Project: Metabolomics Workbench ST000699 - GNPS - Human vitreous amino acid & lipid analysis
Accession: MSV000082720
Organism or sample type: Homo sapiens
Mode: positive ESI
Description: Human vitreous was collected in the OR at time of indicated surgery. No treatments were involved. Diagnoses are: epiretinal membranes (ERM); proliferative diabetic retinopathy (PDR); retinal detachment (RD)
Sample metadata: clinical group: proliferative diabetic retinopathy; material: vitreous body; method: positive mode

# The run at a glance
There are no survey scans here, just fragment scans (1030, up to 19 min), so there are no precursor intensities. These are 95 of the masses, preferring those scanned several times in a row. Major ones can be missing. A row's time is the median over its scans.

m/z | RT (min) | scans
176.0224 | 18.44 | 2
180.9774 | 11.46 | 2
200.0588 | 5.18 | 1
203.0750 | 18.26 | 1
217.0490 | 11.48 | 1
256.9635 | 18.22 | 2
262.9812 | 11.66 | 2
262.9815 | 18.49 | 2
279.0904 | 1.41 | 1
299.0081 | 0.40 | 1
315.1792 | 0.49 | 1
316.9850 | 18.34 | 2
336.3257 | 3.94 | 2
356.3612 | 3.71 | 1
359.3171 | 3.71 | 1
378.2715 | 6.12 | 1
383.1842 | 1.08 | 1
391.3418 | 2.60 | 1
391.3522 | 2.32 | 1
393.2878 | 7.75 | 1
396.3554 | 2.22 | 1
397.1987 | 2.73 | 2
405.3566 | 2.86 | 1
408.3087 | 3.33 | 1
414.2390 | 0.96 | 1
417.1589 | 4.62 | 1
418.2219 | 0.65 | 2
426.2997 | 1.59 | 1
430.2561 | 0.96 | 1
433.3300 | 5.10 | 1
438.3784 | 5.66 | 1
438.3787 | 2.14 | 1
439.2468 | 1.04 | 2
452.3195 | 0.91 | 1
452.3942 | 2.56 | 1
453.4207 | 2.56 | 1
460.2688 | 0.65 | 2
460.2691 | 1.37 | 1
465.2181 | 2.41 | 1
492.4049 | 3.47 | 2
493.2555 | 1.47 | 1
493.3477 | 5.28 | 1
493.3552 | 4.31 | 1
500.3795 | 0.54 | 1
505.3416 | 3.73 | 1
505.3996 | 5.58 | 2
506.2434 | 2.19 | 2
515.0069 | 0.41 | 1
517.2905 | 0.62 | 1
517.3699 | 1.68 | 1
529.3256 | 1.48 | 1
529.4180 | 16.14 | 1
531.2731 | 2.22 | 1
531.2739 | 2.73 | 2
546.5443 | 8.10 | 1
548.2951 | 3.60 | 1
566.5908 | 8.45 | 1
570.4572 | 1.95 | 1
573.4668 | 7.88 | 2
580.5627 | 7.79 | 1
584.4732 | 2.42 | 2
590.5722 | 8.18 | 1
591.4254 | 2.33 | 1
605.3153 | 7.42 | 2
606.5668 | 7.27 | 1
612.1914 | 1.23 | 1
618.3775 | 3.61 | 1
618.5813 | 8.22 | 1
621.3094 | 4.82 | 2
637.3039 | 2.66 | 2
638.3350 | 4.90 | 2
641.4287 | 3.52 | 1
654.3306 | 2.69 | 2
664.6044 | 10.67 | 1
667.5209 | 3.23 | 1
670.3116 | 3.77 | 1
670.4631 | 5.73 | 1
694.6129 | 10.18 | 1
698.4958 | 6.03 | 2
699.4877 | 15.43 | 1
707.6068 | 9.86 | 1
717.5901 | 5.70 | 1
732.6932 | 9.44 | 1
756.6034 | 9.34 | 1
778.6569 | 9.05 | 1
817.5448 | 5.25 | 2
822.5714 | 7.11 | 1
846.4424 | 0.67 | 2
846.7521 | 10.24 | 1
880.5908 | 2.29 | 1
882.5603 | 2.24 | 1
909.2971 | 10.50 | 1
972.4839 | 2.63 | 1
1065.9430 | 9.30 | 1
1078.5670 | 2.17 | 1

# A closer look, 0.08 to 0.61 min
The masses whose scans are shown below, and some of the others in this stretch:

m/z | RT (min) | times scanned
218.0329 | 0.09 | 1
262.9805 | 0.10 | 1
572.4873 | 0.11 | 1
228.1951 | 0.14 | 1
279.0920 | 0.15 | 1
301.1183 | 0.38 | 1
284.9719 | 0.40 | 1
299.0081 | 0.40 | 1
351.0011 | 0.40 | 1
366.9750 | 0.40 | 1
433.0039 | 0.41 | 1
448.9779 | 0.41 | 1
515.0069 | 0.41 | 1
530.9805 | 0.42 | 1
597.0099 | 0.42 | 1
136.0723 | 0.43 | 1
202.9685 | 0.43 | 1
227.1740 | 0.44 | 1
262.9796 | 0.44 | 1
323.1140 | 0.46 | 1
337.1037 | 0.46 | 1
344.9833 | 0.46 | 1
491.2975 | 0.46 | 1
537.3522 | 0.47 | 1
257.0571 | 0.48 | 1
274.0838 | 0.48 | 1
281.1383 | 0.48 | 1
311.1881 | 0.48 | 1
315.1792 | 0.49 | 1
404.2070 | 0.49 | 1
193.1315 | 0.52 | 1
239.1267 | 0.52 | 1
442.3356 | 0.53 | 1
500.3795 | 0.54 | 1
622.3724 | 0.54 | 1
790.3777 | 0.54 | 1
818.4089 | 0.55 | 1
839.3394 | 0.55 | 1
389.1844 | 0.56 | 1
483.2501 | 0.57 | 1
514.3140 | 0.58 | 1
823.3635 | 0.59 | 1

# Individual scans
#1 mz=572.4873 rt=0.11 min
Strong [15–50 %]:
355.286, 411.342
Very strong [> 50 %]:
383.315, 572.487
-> [M+NH4]+ of TG 30:0, C33H62O6 (rule-based lipid annotation). Sum composition; the individual chains are not resolved.
Assigned peaks: 355.286 C21H39O4+; 383.315 C23H43O4+; 572.487 precursor

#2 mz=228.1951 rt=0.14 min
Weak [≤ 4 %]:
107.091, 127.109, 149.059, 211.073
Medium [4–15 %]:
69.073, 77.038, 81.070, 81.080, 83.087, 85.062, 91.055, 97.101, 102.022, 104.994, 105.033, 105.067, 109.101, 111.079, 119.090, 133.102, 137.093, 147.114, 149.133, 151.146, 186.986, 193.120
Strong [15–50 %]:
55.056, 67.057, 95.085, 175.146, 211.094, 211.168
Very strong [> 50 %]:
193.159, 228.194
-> Neutral losses: NH3 to 211.168, H2O + NH3 to 193.159. Fragments with one fitting formula: 109.101 C8H13+, 97.101 C7H13+, 95.085 C7H11+, 81.070 C6H9+. No confident formula. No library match.

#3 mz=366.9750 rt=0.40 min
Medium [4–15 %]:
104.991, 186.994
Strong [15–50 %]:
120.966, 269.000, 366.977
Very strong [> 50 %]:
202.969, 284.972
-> Reads as inorganic or metal-containing ion.

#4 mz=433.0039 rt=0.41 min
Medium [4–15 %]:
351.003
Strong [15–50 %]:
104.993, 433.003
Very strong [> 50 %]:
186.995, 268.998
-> Reads as salt cluster ion (C10H15O10Na6+).

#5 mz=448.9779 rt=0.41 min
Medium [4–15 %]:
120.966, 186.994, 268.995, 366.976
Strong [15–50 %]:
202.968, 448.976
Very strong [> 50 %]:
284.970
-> Reads as inorganic or metal-containing ion.

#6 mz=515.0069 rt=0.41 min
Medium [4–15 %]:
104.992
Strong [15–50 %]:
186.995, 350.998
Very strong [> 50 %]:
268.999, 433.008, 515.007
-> Reads as salt cluster ion (C12H18O12Na7+).

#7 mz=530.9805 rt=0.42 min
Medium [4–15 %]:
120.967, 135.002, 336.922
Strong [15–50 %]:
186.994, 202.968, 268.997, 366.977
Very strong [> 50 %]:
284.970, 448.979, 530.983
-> Reads as inorganic or metal-containing ion.

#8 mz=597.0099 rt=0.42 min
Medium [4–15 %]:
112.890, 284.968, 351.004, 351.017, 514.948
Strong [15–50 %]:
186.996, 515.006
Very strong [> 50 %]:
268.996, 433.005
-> Reads as salt cluster ion (C14H21O14Na8+).

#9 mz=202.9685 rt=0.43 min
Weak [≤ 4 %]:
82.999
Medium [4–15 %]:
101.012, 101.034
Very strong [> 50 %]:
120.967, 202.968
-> Reads as salt cluster ion (C4H6O4Na2K+). A better scan would help confirm this.

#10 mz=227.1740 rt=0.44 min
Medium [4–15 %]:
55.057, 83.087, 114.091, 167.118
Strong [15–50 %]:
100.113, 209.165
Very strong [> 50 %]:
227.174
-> Ion formula C12H23N2O2+; adduct and structure open.
Assigned peaks: 100.113 C6H14N+; 114.091 C6H12NO+; 167.118 C9H15N2O+; 209.165 C12H21N2O+; 227.174 precursor
Candidates for C12H22N2O2 [M+H]+, with the chance of each: 41% 1,8-diazacyclotetradecane-2,7-dione, O=C1CCCCC(=O)NCCCCCCN1; 59% none of these

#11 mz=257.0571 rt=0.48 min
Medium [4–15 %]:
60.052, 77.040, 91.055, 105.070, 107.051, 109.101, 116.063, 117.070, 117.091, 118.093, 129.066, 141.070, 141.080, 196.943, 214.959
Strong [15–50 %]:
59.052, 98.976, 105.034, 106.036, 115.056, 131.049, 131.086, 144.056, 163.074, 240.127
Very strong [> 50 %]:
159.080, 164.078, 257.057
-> Neutral losses: H3PO4 to 159.080. Fragments with one fitting formula: 131.086 C10H11+, 109.101 C8H13+, 105.070 C8H9+, 91.055 C7H7+, 77.040 C6H5+. No confident formula. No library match.

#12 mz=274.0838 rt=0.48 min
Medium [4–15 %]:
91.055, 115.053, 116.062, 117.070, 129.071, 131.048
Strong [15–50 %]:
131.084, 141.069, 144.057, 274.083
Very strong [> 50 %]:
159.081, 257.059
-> Best ion formula, uncertain: C11H17NO5P+.
Assigned peaks: 91.055 C7H7+; 117.070 C9H9+; 141.069 C11H9+; 257.059 C11H14O5P+; 274.083 precursor

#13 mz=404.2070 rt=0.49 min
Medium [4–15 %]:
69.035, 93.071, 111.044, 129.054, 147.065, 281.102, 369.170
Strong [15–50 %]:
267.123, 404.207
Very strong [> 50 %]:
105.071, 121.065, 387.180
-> C22H30NO6+; most likely C22H26O6 as [M+NH4]+. No structure assigned.
Assigned peaks: 93.071 C7H9+; 105.071 C8H9+; 111.044 C6H7O2+; 121.065 C8H9O+; 129.054 C6H9O3+; 147.065 C6H11O4+; 267.123 C14H19O5+; 281.102 C14H17O6+; 369.170 C22H25O5+; 387.180 C22H27O6+; 404.207 precursor
Candidates for C22H26O6 [M+NH4]+, with the chance of each: 47% Cc1ccc(C2OC3COC(c4ccc(C)cc4)OC3C(C(O)CO)O2)cc1; 6% Cc1cccc(C2OC3COC(c4cccc(C)c4)OC3C(C(O)CO)O2)c1; 5% Cc1ccccc1C1OC2COC(c3ccccc3C)OC2C(C(O)CO)O1; 4% Cc1ccc(C2OCC(C3OC(c4ccc(C)cc4)OC3C(O)CO)O2)cc1; 38% none of these

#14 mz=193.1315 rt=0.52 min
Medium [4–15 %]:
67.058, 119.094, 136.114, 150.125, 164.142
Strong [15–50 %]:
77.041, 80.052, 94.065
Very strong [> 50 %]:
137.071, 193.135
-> C11H17N2O+; most likely C11H16N2O as [M+H]+. No structure assigned.
Assigned peaks: 94.065 C6H8N+; 137.071 C7H9N2O+; 193.135 precursor

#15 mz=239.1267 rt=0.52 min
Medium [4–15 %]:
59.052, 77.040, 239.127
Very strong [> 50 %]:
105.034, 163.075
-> C13H19O4+; most likely C13H18O4 as [M+H]+. No structure assigned.
Assigned peaks: 105.034 C7H5O+; 163.075 C10H11O2+; 239.127 precursor

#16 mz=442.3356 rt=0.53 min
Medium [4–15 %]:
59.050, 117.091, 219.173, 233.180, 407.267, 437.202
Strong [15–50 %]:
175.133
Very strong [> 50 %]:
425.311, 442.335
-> [M+NH4]+ of C21H44O8; probably PPG (7), CC(O)COC(C)COC(C)COC(C)COC(C)COC(C)COC(C)CO or a near isomer. Likely class: Organooxygen compounds.
Assigned peaks: 117.091 C6H13O2+; 175.133 C9H19O3+; 425.311 C21H45O8+; 442.335 precursor
Candidates for C21H44O8 [M+NH4]+, with the chance of each: 41% PPG (7), CC(O)COC(C)COC(C)COC(C)COC(C)COC(C)COC(C)CO; 7% CC(O)COCC(C)OCC(C)OCC(C)OCC(C)OCC(C)OCC(C)O; 6% OCCCOCCCOCCCOCCCOCCCOCCCOCCCO; 46% none of these

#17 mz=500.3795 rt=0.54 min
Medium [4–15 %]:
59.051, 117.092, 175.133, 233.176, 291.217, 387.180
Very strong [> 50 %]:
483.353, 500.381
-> [M+NH4]+ of C24H50O9; a weak lead is PPG (8), CC(O)COC(C)COC(C)COC(C)COC(C)COC(C)COC(C)COC(C)CO or something close to it.
Assigned peaks: 117.092 C6H13O2+; 175.133 C9H19O3+; 233.176 C12H25O4+; 483.353 C24H51O9+; 500.381 precursor
Candidates for C24H50O9 [M+NH4]+, with the chance of each: 19% PPG (8), CC(O)COC(C)COC(C)COC(C)COC(C)COC(C)COC(C)COC(C)CO; 7% CC(O)COC(C)COC(C)COC(C)COCC(C)OCC(C)OCC(C)OCC(C)O; 6% OCCCOCCCOCCCOCCCOCCCOCCCOCCCOCCCO; 68% none of these

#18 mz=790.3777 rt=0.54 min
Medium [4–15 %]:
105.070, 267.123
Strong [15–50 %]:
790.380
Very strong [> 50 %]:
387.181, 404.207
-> Elutes with scan 13, and the two masses fit one molecule, C22H26O6, as [M+NH4]+ there and [2M+NH4]+ here. So this ion is probably C44H56NO12+.
Assigned peaks: 105.070 C8H9+; 267.123 C14H19O5+; 387.181 C22H27O6+; 404.207 C22H30NO6+; 790.380 precursor

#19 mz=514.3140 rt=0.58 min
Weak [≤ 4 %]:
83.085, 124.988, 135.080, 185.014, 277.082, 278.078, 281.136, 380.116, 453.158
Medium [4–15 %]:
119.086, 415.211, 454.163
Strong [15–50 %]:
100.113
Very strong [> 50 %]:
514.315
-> Fragments with one fitting formula: 119.086 C9H11+, 100.113 C6H14N+, 83.085 C6H11+. No confident formula. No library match.

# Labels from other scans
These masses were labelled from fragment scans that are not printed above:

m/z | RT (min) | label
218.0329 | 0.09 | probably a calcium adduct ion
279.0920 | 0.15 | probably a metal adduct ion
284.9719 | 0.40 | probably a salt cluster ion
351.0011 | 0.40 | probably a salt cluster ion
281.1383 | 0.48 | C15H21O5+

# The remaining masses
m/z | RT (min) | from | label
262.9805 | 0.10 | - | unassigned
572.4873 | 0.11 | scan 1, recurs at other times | TG 30:0, C33H62O6 [M+NH4]+ (perhaps background, or a peak's tail)
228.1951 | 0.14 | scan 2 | unassigned
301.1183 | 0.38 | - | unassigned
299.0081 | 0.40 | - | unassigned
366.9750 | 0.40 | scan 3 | probably an inorganic or metal-containing ion
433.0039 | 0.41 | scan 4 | probably a salt cluster ion
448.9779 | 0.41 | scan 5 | probably an inorganic or metal-containing ion
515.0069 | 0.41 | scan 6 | probably a salt cluster ion
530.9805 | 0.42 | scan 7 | probably an inorganic or metal-containing ion
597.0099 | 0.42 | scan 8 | probably a salt cluster ion
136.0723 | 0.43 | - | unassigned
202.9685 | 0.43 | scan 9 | probably a salt cluster ion
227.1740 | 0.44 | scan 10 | C12H23N2O2+
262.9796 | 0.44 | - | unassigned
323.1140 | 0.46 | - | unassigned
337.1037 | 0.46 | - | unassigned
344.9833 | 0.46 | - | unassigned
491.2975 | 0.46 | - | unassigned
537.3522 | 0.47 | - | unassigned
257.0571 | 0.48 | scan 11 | unassigned
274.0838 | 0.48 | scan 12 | tentatively C11H17NO5P+
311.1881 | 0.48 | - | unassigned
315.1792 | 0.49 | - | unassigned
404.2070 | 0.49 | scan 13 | probably C22H26O6 [M+NH4]+
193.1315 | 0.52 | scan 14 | probably C11H16N2O [M+H]+
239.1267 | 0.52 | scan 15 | probably C13H18O4 [M+H]+
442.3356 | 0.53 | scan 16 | likely PPG (7) or an isomer, C21H44O8 [M+NH4]+, usually a lab contaminant
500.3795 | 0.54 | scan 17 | tentatively PPG (8) or an isomer, C24H50O9 [M+NH4]+, usually a lab contaminant
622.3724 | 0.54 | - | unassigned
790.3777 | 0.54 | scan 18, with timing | probably [2M+NH4]+ of the molecule that gives 404.2070 (C22H26O6)
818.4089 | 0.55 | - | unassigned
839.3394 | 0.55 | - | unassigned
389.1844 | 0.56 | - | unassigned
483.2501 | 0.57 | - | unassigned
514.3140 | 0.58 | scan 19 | unassigned
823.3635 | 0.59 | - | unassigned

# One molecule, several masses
- At 0.49 min, 2 masses probably come from one molecule, C22H26O6: 404.2070 [M+NH4]+ and 790.3777 [2M+NH4]+.